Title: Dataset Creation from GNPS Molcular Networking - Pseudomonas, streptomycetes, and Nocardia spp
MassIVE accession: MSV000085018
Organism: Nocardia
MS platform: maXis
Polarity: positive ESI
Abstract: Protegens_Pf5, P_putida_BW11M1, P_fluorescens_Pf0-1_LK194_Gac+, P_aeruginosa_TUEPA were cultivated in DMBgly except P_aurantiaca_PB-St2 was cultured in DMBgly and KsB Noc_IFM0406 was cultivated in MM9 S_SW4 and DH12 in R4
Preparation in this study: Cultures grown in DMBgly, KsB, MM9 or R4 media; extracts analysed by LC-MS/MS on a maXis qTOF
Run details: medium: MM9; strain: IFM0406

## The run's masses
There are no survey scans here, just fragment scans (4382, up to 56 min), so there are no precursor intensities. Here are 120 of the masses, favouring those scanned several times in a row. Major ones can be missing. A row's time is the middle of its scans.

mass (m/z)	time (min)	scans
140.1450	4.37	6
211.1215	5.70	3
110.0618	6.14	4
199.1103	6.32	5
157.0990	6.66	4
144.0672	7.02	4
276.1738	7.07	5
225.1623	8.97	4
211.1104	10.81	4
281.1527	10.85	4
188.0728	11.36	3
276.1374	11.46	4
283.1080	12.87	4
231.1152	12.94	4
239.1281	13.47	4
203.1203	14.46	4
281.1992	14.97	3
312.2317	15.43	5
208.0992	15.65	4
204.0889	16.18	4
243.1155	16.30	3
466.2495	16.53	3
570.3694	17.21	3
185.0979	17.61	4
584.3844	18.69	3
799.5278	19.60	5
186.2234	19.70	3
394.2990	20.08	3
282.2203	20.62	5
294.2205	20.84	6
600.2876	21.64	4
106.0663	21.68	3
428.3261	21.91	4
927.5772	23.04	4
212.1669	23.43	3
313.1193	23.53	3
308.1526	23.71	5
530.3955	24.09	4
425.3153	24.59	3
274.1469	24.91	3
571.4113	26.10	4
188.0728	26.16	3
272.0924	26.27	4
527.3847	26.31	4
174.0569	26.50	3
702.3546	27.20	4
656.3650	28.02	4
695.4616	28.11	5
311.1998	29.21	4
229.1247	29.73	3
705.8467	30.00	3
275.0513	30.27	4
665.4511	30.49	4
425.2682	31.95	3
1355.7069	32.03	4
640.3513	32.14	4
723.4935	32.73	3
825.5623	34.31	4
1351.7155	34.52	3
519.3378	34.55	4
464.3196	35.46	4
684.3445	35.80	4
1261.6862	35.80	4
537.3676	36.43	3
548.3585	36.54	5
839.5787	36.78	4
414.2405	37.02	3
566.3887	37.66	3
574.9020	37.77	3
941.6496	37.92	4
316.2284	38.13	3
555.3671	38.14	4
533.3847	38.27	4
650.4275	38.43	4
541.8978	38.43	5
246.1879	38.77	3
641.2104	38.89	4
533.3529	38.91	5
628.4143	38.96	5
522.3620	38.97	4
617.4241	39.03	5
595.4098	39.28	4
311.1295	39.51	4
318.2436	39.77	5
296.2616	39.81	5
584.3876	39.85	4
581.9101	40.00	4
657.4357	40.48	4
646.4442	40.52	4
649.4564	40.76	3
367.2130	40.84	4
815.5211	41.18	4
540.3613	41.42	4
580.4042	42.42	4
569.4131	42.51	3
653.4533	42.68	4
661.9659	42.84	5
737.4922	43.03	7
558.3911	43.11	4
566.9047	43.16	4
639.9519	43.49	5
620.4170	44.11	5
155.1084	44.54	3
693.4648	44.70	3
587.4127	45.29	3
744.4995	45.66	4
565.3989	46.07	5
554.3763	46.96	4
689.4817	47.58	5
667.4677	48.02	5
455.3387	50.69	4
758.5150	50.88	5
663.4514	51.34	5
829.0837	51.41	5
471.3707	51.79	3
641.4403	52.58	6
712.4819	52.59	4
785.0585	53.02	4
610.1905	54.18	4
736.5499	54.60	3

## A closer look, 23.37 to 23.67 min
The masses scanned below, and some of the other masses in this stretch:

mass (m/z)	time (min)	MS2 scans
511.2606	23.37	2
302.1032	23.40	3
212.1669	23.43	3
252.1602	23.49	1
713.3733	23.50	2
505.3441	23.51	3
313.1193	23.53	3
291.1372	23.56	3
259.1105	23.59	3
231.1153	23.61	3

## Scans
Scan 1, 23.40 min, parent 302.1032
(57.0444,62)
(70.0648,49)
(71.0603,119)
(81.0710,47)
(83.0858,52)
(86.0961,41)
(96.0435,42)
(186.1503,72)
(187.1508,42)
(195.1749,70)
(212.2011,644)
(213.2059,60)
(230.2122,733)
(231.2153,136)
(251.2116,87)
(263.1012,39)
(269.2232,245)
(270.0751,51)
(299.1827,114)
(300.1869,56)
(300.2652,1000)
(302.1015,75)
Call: Fragments with one fitting formula: 83.0858 C6H11+, 71.0603 C3H7N2+, 57.0444 C2H5N2+.

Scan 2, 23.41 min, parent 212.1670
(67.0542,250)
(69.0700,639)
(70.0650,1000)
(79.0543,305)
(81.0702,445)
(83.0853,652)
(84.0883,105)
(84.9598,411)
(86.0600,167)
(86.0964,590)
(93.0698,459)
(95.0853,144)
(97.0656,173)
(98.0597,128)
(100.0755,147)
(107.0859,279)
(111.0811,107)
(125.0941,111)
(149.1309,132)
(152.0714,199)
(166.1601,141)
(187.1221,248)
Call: Ion formula C12H22NO2+; adduct and structure open. Confidence 1.00.
Peak formulas, by exact mass: 67.0542 = C5H7+; 69.0700 = C5H9+; 70.0650 = C4H8N+; 79.0543 = C6H7+; 81.0702 = C6H9+; 83.0853 = C6H11+; 86.0600 = C4H8NO+; 86.0964 = C5H12N+; 93.0698 = C7H9+; 95.0853 = C7H11+; 97.0656 = C6H9O+; 98.0597 = C5H8NO+; 100.0755 = C5H10NO+; 107.0859 = C8H11+; 111.0811 = C7H11O+; 166.1601 = C11H20N+ (CH2O2 lost)

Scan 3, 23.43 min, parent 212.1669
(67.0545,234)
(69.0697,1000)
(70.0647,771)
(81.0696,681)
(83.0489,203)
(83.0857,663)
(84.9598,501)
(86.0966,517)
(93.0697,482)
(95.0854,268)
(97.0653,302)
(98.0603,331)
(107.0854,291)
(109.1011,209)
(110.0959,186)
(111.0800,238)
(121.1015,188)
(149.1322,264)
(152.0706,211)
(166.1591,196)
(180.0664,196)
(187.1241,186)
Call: Ion formula C12H22NO2+; adduct and structure open. Confidence 1.00.
Peak formulas, by exact mass: 67.0545 = C5H7+; 69.0697 = C5H9+; 70.0647 = C4H8N+; 81.0696 = C6H9+; 83.0489 = C5H7O+; 83.0857 = C6H11+; 86.0966 = C5H12N+; 93.0697 = C7H9+; 95.0854 = C7H11+; 97.0653 = C6H9O+; 98.0603 = C5H8NO+; 107.0854 = C8H11+; 109.1011 = C8H13+; 110.0959 = C7H12N+; 111.0800 = C7H11O+; 121.1015 = C9H13+ (C3H9NO2 lost); 149.1322 = C11H17+ (CH5NO2 lost); 166.1591 = C11H20N+ (CH2O2 lost)

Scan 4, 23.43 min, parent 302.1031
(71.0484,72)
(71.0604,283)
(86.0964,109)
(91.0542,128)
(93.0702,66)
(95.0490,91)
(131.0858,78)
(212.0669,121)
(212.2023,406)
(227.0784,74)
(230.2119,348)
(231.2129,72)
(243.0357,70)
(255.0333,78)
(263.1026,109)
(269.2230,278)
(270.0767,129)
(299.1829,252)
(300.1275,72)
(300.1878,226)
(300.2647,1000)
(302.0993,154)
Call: Fragments with one fitting formula: 131.0858 C10H11+, 93.0702 C7H9+, 91.0542 C7H7+, 86.0964 C5H12N+, 71.0604 C3H7N2+.

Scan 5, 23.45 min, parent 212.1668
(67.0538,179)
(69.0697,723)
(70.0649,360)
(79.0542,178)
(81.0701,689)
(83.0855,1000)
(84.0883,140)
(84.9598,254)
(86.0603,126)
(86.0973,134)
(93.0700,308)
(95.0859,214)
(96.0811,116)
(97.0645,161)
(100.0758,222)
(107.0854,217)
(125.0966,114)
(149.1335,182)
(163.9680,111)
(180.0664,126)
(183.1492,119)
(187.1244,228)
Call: Ion formula C12H22NO2+; adduct and structure open. Confidence 1.00.
Peak formulas, by exact mass: 67.0538 = C5H7+; 69.0697 = C5H9+; 70.0649 = C4H8N+; 79.0542 = C6H7+; 81.0701 = C6H9+; 83.0855 = C6H11+; 86.0603 = C4H8NO+; 86.0973 = C5H12N+; 93.0700 = C7H9+; 95.0859 = C7H11+; 96.0811 = C6H10N+; 97.0645 = C6H9O+; 100.0758 = C5H10NO+; 107.0854 = C8H11+; 125.0966 = C8H13O+ (C4H9NO lost); 149.1335 = C11H17+ (CH5NO2 lost)

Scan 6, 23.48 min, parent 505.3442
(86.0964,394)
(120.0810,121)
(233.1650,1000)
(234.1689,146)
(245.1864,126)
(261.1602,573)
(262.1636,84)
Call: Ion formula C27H45N4O5+; adduct and structure open. Confidence 0.99. Likely class: Polypeptides.
Peak formulas, by exact mass: 86.0964 = C5H12N+; 120.0810 = C8H10N+; 233.1650 = C14H21N2O+; 245.1864 = C12H25N2O3+; 261.1602 = C15H21N2O2+

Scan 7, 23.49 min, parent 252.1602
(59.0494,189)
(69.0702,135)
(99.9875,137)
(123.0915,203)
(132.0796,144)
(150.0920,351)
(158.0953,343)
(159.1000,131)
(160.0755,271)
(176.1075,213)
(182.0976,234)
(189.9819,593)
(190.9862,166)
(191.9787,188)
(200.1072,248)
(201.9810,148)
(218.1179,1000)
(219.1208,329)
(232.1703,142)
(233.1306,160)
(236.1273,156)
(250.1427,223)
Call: Best ion formula, uncertain: C12H23NNaO3+. Another ion of the same compound would help confirm this. Some main peaks are unassigned, so the spectrum may be mixed.

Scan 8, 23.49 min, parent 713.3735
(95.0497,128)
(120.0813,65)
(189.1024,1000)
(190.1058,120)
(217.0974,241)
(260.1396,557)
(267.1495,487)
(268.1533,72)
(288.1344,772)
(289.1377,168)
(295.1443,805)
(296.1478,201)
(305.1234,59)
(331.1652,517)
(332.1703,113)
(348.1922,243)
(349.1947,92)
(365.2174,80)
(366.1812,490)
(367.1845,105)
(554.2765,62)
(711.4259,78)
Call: Likely formula C39H48N6O7 ([M+H]+, ion C39H49N6O7+). Confidence 0.96.
Peak formulas, by exact mass: 95.0497 = C6H7O+; 120.0813 = C8H10N+; 189.1024 = C11H13N2O+; 217.0974 = C12H13N2O2+; 260.1396 = C14H18N3O2+; 267.1495 = C17H19N2O+; 288.1344 = C15H18N3O3+; 295.1443 = C18H19N2O2+; 305.1234 = C14H17N4O4+; 348.1922 = C18H26N3O4+; 365.2174 = C18H29N4O4+; 366.1812 = C21H24N3O3+

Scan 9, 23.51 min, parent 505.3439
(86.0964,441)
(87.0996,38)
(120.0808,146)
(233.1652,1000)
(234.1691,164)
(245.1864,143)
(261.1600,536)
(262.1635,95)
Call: Ion formula C27H45N4O5+; adduct and structure open. Confidence 0.99. Likely class: Polypeptides.
Peak formulas, by exact mass: 86.0964 = C5H12N+; 120.0808 = C8H10N+; 233.1652 = C14H21N2O+; 245.1864 = C12H25N2O3+; 261.1600 = C15H21N2O2+

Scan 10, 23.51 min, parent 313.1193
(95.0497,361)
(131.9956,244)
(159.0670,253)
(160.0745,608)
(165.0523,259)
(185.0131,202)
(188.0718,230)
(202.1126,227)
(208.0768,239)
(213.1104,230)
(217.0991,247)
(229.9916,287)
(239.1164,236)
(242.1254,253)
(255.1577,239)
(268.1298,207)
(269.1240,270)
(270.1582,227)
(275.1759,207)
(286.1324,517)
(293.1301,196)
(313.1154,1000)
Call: Ion formula C15H18N2NaO4+; adduct and structure open. Another ion of the same compound would help confirm this.

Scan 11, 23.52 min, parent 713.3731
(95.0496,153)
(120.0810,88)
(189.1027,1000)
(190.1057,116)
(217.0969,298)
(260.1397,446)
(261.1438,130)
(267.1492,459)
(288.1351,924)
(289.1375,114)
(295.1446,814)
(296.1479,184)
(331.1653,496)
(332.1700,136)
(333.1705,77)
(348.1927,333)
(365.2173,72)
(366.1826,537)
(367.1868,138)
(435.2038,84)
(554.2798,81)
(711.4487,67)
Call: Likely formula C39H48N6O7 ([M+H]+, ion C39H49N6O7+). Confidence 0.96.
Peak formulas, by exact mass: 95.0496 = C6H7O+; 120.0810 = C8H10N+; 189.1027 = C11H13N2O+; 217.0969 = C12H13N2O2+; 260.1397 = C14H18N3O2+; 267.1492 = C17H19N2O+; 288.1351 = C15H18N3O3+; 295.1446 = C18H19N2O2+; 348.1927 = C18H26N3O4+; 365.2173 = C18H29N4O4+; 366.1826 = C21H24N3O3+

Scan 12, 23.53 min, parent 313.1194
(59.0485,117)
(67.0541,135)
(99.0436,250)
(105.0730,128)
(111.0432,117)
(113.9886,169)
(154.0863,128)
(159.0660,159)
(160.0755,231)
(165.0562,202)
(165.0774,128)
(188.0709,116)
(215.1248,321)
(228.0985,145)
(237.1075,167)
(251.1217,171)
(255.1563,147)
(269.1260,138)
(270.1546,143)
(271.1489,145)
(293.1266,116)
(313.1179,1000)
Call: Ion formula C15H18N2NaO4+; adduct and structure open. Another ion of the same compound would help confirm this.

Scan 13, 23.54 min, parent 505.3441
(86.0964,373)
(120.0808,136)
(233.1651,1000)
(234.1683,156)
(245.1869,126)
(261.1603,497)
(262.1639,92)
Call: Ion formula C27H45N4O5+; adduct and structure open. Confidence 0.99. Likely class: Polypeptides.
Peak formulas, by exact mass: 86.0964 = C5H12N+; 120.0808 = C8H10N+; 233.1651 = C14H21N2O+; 245.1869 = C12H25N2O3+; 261.1603 = C15H21N2O2+

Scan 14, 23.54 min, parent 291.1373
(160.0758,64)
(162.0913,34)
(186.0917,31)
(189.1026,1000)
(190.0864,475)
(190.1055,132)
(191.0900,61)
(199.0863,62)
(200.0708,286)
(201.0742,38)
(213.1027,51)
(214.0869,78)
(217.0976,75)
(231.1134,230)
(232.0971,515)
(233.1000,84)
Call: Tentatively COC(=O)C(Cc1c[nH]c2ccc(OC)cc12)NC(C)=O or a related isomer (C15H18N2O4, [M+H]+). Confidence 0.52. Likely class: Carboxylic acids and derivatives.
Peak formulas, by exact mass: 160.0758 = C10H10NO+; 189.1026 = C11H13N2O+; 190.0864 = C11H12NO2+; 199.0863 = C12H11N2O+ (C3H8O3 lost); 200.0708 = C12H10NO2+ (C3H9NO2 lost); 213.1027 = C13H13N2O+ (C2H6O3 lost); 214.0869 = C13H12NO2+ (C2H7NO2 lost); 217.0976 = C12H13N2O2+ (C3H6O2 lost); 231.1134 = C13H15N2O2+ (C2H4O2 lost); 232.0971 = C13H14NO3+ (C2H5NO lost)
Structure candidates for C15H18N2O4 [M+H]+, most likely first: 0.31 COC(=O)C(Cc1c[nH]c2ccc(OC)cc12)NC(C)=O; 0.69 none of these

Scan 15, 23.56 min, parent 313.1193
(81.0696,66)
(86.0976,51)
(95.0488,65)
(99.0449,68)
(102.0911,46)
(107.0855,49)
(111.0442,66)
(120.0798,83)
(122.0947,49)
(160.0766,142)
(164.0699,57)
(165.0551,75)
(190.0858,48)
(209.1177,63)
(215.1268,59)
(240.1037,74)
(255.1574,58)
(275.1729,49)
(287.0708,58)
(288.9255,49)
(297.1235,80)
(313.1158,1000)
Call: Comes out with scan 14, and the two masses fit one molecule, C15H18N2O4, as [M+H]+ there and [M+Na]+ here. Tentatively COC(=O)C(Cc1c[nH]c2ccc(OC)cc12)NC(C)=O or a related isomer (C15H18N2O4, [M+Na]+). Confidence 0.51. Likely class: Carboxylic acids and derivatives. Another ion of the same compound would help confirm this.
Peak formulas, by exact mass: 81.0696 = C6H9+; 86.0976 = C5H12N+; 95.0488 = C6H7O+; 99.0449 = C5H7O2+; 102.0911 = C5H12NO+; 107.0855 = C8H11+; 111.0442 = C6H7O2+; 120.0798 = C8H10N+; 122.0947 = C6H13NNa+; 160.0766 = C10H10NO+; 164.0699 = C9H10NO2+; 165.0551 = C9H9O3+; 190.0858 = C11H12NO2+; 209.1177 = C12H17O3+; 215.1268 = C12H18NNaO+•; 240.1037 = C15H14NO2+; 313.1158 = C15H18N2NaO4+ (precursor)

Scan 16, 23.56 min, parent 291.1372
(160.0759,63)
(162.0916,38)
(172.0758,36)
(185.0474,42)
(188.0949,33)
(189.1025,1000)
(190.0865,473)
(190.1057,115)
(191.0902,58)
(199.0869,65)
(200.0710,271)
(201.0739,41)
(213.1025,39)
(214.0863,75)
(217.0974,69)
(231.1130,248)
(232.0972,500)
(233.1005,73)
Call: Tentatively COC(=O)C(Cc1c[nH]c2ccc(OC)cc12)NC(C)=O or a related isomer (C15H18N2O4, [M+H]+). Confidence 0.52. Likely class: Carboxylic acids and derivatives.
Peak formulas, by exact mass: 160.0759 = C10H10NO+; 189.1025 = C11H13N2O+; 190.0865 = C11H12NO2+; 199.0869 = C12H11N2O+ (C3H8O3 lost); 200.0710 = C12H10NO2+ (C3H9NO2 lost); 214.0863 = C13H12NO2+ (C2H7NO2 lost); 217.0974 = C12H13N2O2+ (C3H6O2 lost); 231.1130 = C13H15N2O2+ (C2H4O2 lost); 232.0972 = C13H14NO3+ (C2H5NO lost)
Structure candidates for C15H18N2O4 [M+H]+, most likely first: 0.31 COC(=O)C(Cc1c[nH]c2ccc(OC)cc12)NC(C)=O; 0.69 none of these

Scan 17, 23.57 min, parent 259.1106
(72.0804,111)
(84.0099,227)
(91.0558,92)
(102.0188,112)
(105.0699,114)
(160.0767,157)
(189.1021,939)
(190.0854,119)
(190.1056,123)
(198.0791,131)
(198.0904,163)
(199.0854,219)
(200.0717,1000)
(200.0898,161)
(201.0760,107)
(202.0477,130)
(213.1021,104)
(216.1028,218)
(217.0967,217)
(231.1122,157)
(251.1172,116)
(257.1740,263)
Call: Likely formula C14H14N2O3 ([M+H]+, ion C14H15N2O3+). Confidence 0.86.
Peak formulas, by exact mass: 72.0804 = C4H10N+; 102.0188 = C3H4NO3+; 105.0699 = C8H9+; 160.0767 = C10H10NO+ (C4H5NO2 lost); 189.1021 = C11H13N2O+ (C3H2O2 lost); 190.0854 = C11H12NO2+ (C3H3NO lost); 198.0791 = C12H10N2O+•; 198.0904 = C13H12NO+ (CH3NO2 lost); 199.0854 = C12H11N2O+ (C2H4O2 lost); 200.0717 = C12H10NO2+ (C2H5NO lost); 213.1021 = C13H13N2O+ (CH2O2 lost); 216.1028 = C13H14NO2+ (HNCO lost); 217.0967 = C12H13N2O2+ (C2H2O lost); 231.1122 = C13H15N2O2+ (CO lost)
Structure candidates for C14H16N2O4 [M+H-H2O]+, most likely first: 0.12 2-acetamido-3-(5-methoxy-1H-indol-3-yl)propanoic acid, COc1ccc2[nH]cc(CC(NC(C)=O)C(=O)O)c2c1; 0.88 none of these

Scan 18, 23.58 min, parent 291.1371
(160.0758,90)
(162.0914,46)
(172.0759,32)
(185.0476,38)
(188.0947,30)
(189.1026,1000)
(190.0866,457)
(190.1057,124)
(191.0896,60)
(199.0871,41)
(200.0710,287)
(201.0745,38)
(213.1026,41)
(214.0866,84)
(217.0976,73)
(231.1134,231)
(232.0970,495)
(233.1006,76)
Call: Tentatively COC(=O)C(Cc1c[nH]c2ccc(OC)cc12)NC(C)=O or a related isomer (C15H18N2O4, [M+H]+). Confidence 0.52. Likely class: Carboxylic acids and derivatives.
Peak formulas, by exact mass: 160.0758 = C10H10NO+; 162.0914 = C10H12NO+; 189.1026 = C11H13N2O+; 190.0866 = C11H12NO2+; 199.0871 = C12H11N2O+ (C3H8O3 lost); 200.0710 = C12H10NO2+ (C3H9NO2 lost); 213.1026 = C13H13N2O+ (C2H6O3 lost); 214.0866 = C13H12NO2+ (C2H7NO2 lost); 217.0976 = C12H13N2O2+ (C3H6O2 lost); 231.1134 = C13H15N2O2+ (C2H4O2 lost); 232.0970 = C13H14NO3+ (C2H5NO lost)
Structure candidates for C15H18N2O4 [M+H]+, most likely first: 0.31 COC(=O)C(Cc1c[nH]c2ccc(OC)cc12)NC(C)=O; 0.69 none of these

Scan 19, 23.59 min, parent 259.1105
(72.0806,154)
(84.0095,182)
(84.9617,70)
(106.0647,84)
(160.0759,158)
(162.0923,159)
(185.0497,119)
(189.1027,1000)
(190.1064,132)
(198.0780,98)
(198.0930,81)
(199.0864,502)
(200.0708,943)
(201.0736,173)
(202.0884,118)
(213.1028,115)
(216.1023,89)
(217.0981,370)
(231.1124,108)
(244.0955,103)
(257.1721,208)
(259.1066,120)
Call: Likely formula C14H14N2O3 ([M+H]+, ion C14H15N2O3+). Confidence 0.88.
Peak formulas, by exact mass: 72.0806 = C4H10N+; 106.0647 = C7H8N+; 160.0759 = C10H10NO+ (C4H5NO2 lost); 162.0923 = C10H12NO+ (C4H3NO2 lost); 189.1027 = C11H13N2O+ (C3H2O2 lost); 199.0864 = C12H11N2O+ (C2H4O2 lost); 200.0708 = C12H10NO2+ (C2H5NO lost); 213.1028 = C13H13N2O+ (CH2O2 lost); 216.1023 = C13H14NO2+ (HNCO lost); 217.0981 = C12H13N2O2+ (C2H2O lost); 231.1124 = C13H15N2O2+ (CO lost); 259.1066 = C14H15N2O3+ (precursor)
Structure candidates for C14H16N2O4 [M+H-H2O]+, most likely first: 0.12 2-acetamido-3-(5-methoxy-1H-indol-3-yl)propanoic acid, COc1ccc2[nH]cc(CC(NC(C)=O)C(=O)O)c2c1; 0.88 none of these

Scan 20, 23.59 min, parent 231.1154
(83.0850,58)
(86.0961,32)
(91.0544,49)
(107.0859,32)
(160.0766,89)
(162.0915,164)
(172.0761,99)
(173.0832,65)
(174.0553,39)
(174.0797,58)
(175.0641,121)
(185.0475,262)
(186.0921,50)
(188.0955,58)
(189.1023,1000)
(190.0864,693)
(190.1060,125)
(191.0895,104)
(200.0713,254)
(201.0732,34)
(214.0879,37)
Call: Ion formula C13H15N2O2+; adduct and structure open. Confidence 0.99.
Peak formulas, by exact mass: 83.0850 = C6H11+; 91.0544 = C7H7+; 160.0766 = C10H10NO+ (C3H5NO lost); 162.0915 = C10H12NO+ (C3H3NO lost); 172.0761 = C11H10NO+ (C2H5NO lost); 175.0641 = C10H9NO2+•; 185.0475 = C11H7NO2+•; 186.0921 = C12H12NO+ (CH3NO lost); 189.1023 = C11H13N2O+ (C2H2O lost); 190.0864 = C11H12NO2+ (C2H3N lost); 200.0713 = C12H10NO2+ (CH5N lost)

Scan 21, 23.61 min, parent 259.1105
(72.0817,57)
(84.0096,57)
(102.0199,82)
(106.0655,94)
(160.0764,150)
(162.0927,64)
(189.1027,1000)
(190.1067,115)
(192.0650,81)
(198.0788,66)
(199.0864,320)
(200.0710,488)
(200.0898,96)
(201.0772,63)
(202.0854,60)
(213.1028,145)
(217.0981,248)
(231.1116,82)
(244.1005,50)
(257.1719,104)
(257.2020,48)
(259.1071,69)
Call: Ion formula C14H15N2O3+; adduct and structure open. Confidence 1.00.
Peak formulas, by exact mass: 72.0817 = C4H10N+; 106.0655 = C7H8N+; 160.0764 = C10H10NO+ (C4H5NO2 lost); 189.1027 = C11H13N2O+ (C3H2O2 lost); 192.0650 = C10H10NO3+ (C4H5N lost); 199.0864 = C12H11N2O+ (C2H4O2 lost); 200.0710 = C12H10NO2+ (C2H5NO lost); 202.0854 = C12H12NO2+ (C2H3NO lost); 213.1028 = C13H13N2O+ (CH2O2 lost); 217.0981 = C12H13N2O2+ (C2H2O lost); 231.1116 = C13H15N2O2+ (CO lost); 259.1071 = C14H15N2O3+ (precursor)

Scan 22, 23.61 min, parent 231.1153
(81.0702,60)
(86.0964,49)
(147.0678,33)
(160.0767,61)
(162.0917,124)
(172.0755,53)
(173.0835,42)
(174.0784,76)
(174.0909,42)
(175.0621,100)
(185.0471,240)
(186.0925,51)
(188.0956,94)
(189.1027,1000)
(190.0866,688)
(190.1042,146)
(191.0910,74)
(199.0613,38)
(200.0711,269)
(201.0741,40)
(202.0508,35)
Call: Ion formula C13H15N2O2+; adduct and structure open. Confidence 0.99.
Peak formulas, by exact mass: 81.0702 = C6H9+; 160.0767 = C10H10NO+ (C3H5NO lost); 162.0917 = C10H12NO+ (C3H3NO lost); 172.0755 = C11H10NO+ (C2H5NO lost); 174.0909 = C11H12NO+ (C2H3NO lost); 185.0471 = C11H7NO2+•; 186.0925 = C12H12NO+ (CH3NO lost); 189.1027 = C11H13N2O+ (C2H2O lost); 190.0866 = C11H12NO2+ (C2H3N lost); 200.0711 = C12H10NO2+ (CH5N lost)

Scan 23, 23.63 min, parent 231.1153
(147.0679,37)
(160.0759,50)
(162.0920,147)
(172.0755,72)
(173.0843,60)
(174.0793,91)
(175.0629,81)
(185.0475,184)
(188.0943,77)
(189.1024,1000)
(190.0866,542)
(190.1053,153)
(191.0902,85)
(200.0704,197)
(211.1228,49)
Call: Ion formula C13H15N2O2+; adduct and structure open. Confidence 0.99.
Peak formulas, by exact mass: 160.0759 = C10H10NO+ (C3H5NO lost); 162.0920 = C10H12NO+ (C3H3NO lost); 172.0755 = C11H10NO+ (C2H5NO lost); 185.0475 = C11H7NO2+•; 189.1024 = C11H13N2O+ (C2H2O lost); 190.0866 = C11H12NO2+ (C2H3N lost); 200.0704 = C12H10NO2+ (CH5N lost)

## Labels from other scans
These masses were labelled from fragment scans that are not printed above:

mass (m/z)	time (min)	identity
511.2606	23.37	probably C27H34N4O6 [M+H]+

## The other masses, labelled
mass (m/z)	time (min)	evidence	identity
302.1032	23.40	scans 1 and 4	unlabelled
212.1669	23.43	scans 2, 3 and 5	C12H22NO2+
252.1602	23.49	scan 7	tentatively C12H23NNaO3+ (the spectrum may be mixed)
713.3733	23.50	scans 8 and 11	probably C39H48N6O7 [M+H]+
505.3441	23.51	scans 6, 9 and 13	C27H45N4O5+
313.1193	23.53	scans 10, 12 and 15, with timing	probably [M+Na]+ of the molecule that gives 291.1372 (tentatively COC(=O)C(Cc1c[nH]c2ccc(OC)cc12)NC(C)=O or an isomer)
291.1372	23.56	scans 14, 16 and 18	tentatively COC(=O)C(Cc1c[nH]c2ccc(OC)cc12)NC(C)=O or an isomer, C15H18N2O4 [M+H]+
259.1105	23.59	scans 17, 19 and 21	probably C14H14N2O3 [M+H]+
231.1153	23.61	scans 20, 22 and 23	C13H15N2O2+

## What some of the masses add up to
- At 23.56 min, 2 masses probably come from one molecule, tentatively COC(=O)C(Cc1c[nH]c2ccc(OC)cc12)NC(C)=O or an isomer (C15H18N2O4): 291.1372 [M+H]+ and 313.1193 [M+Na]+.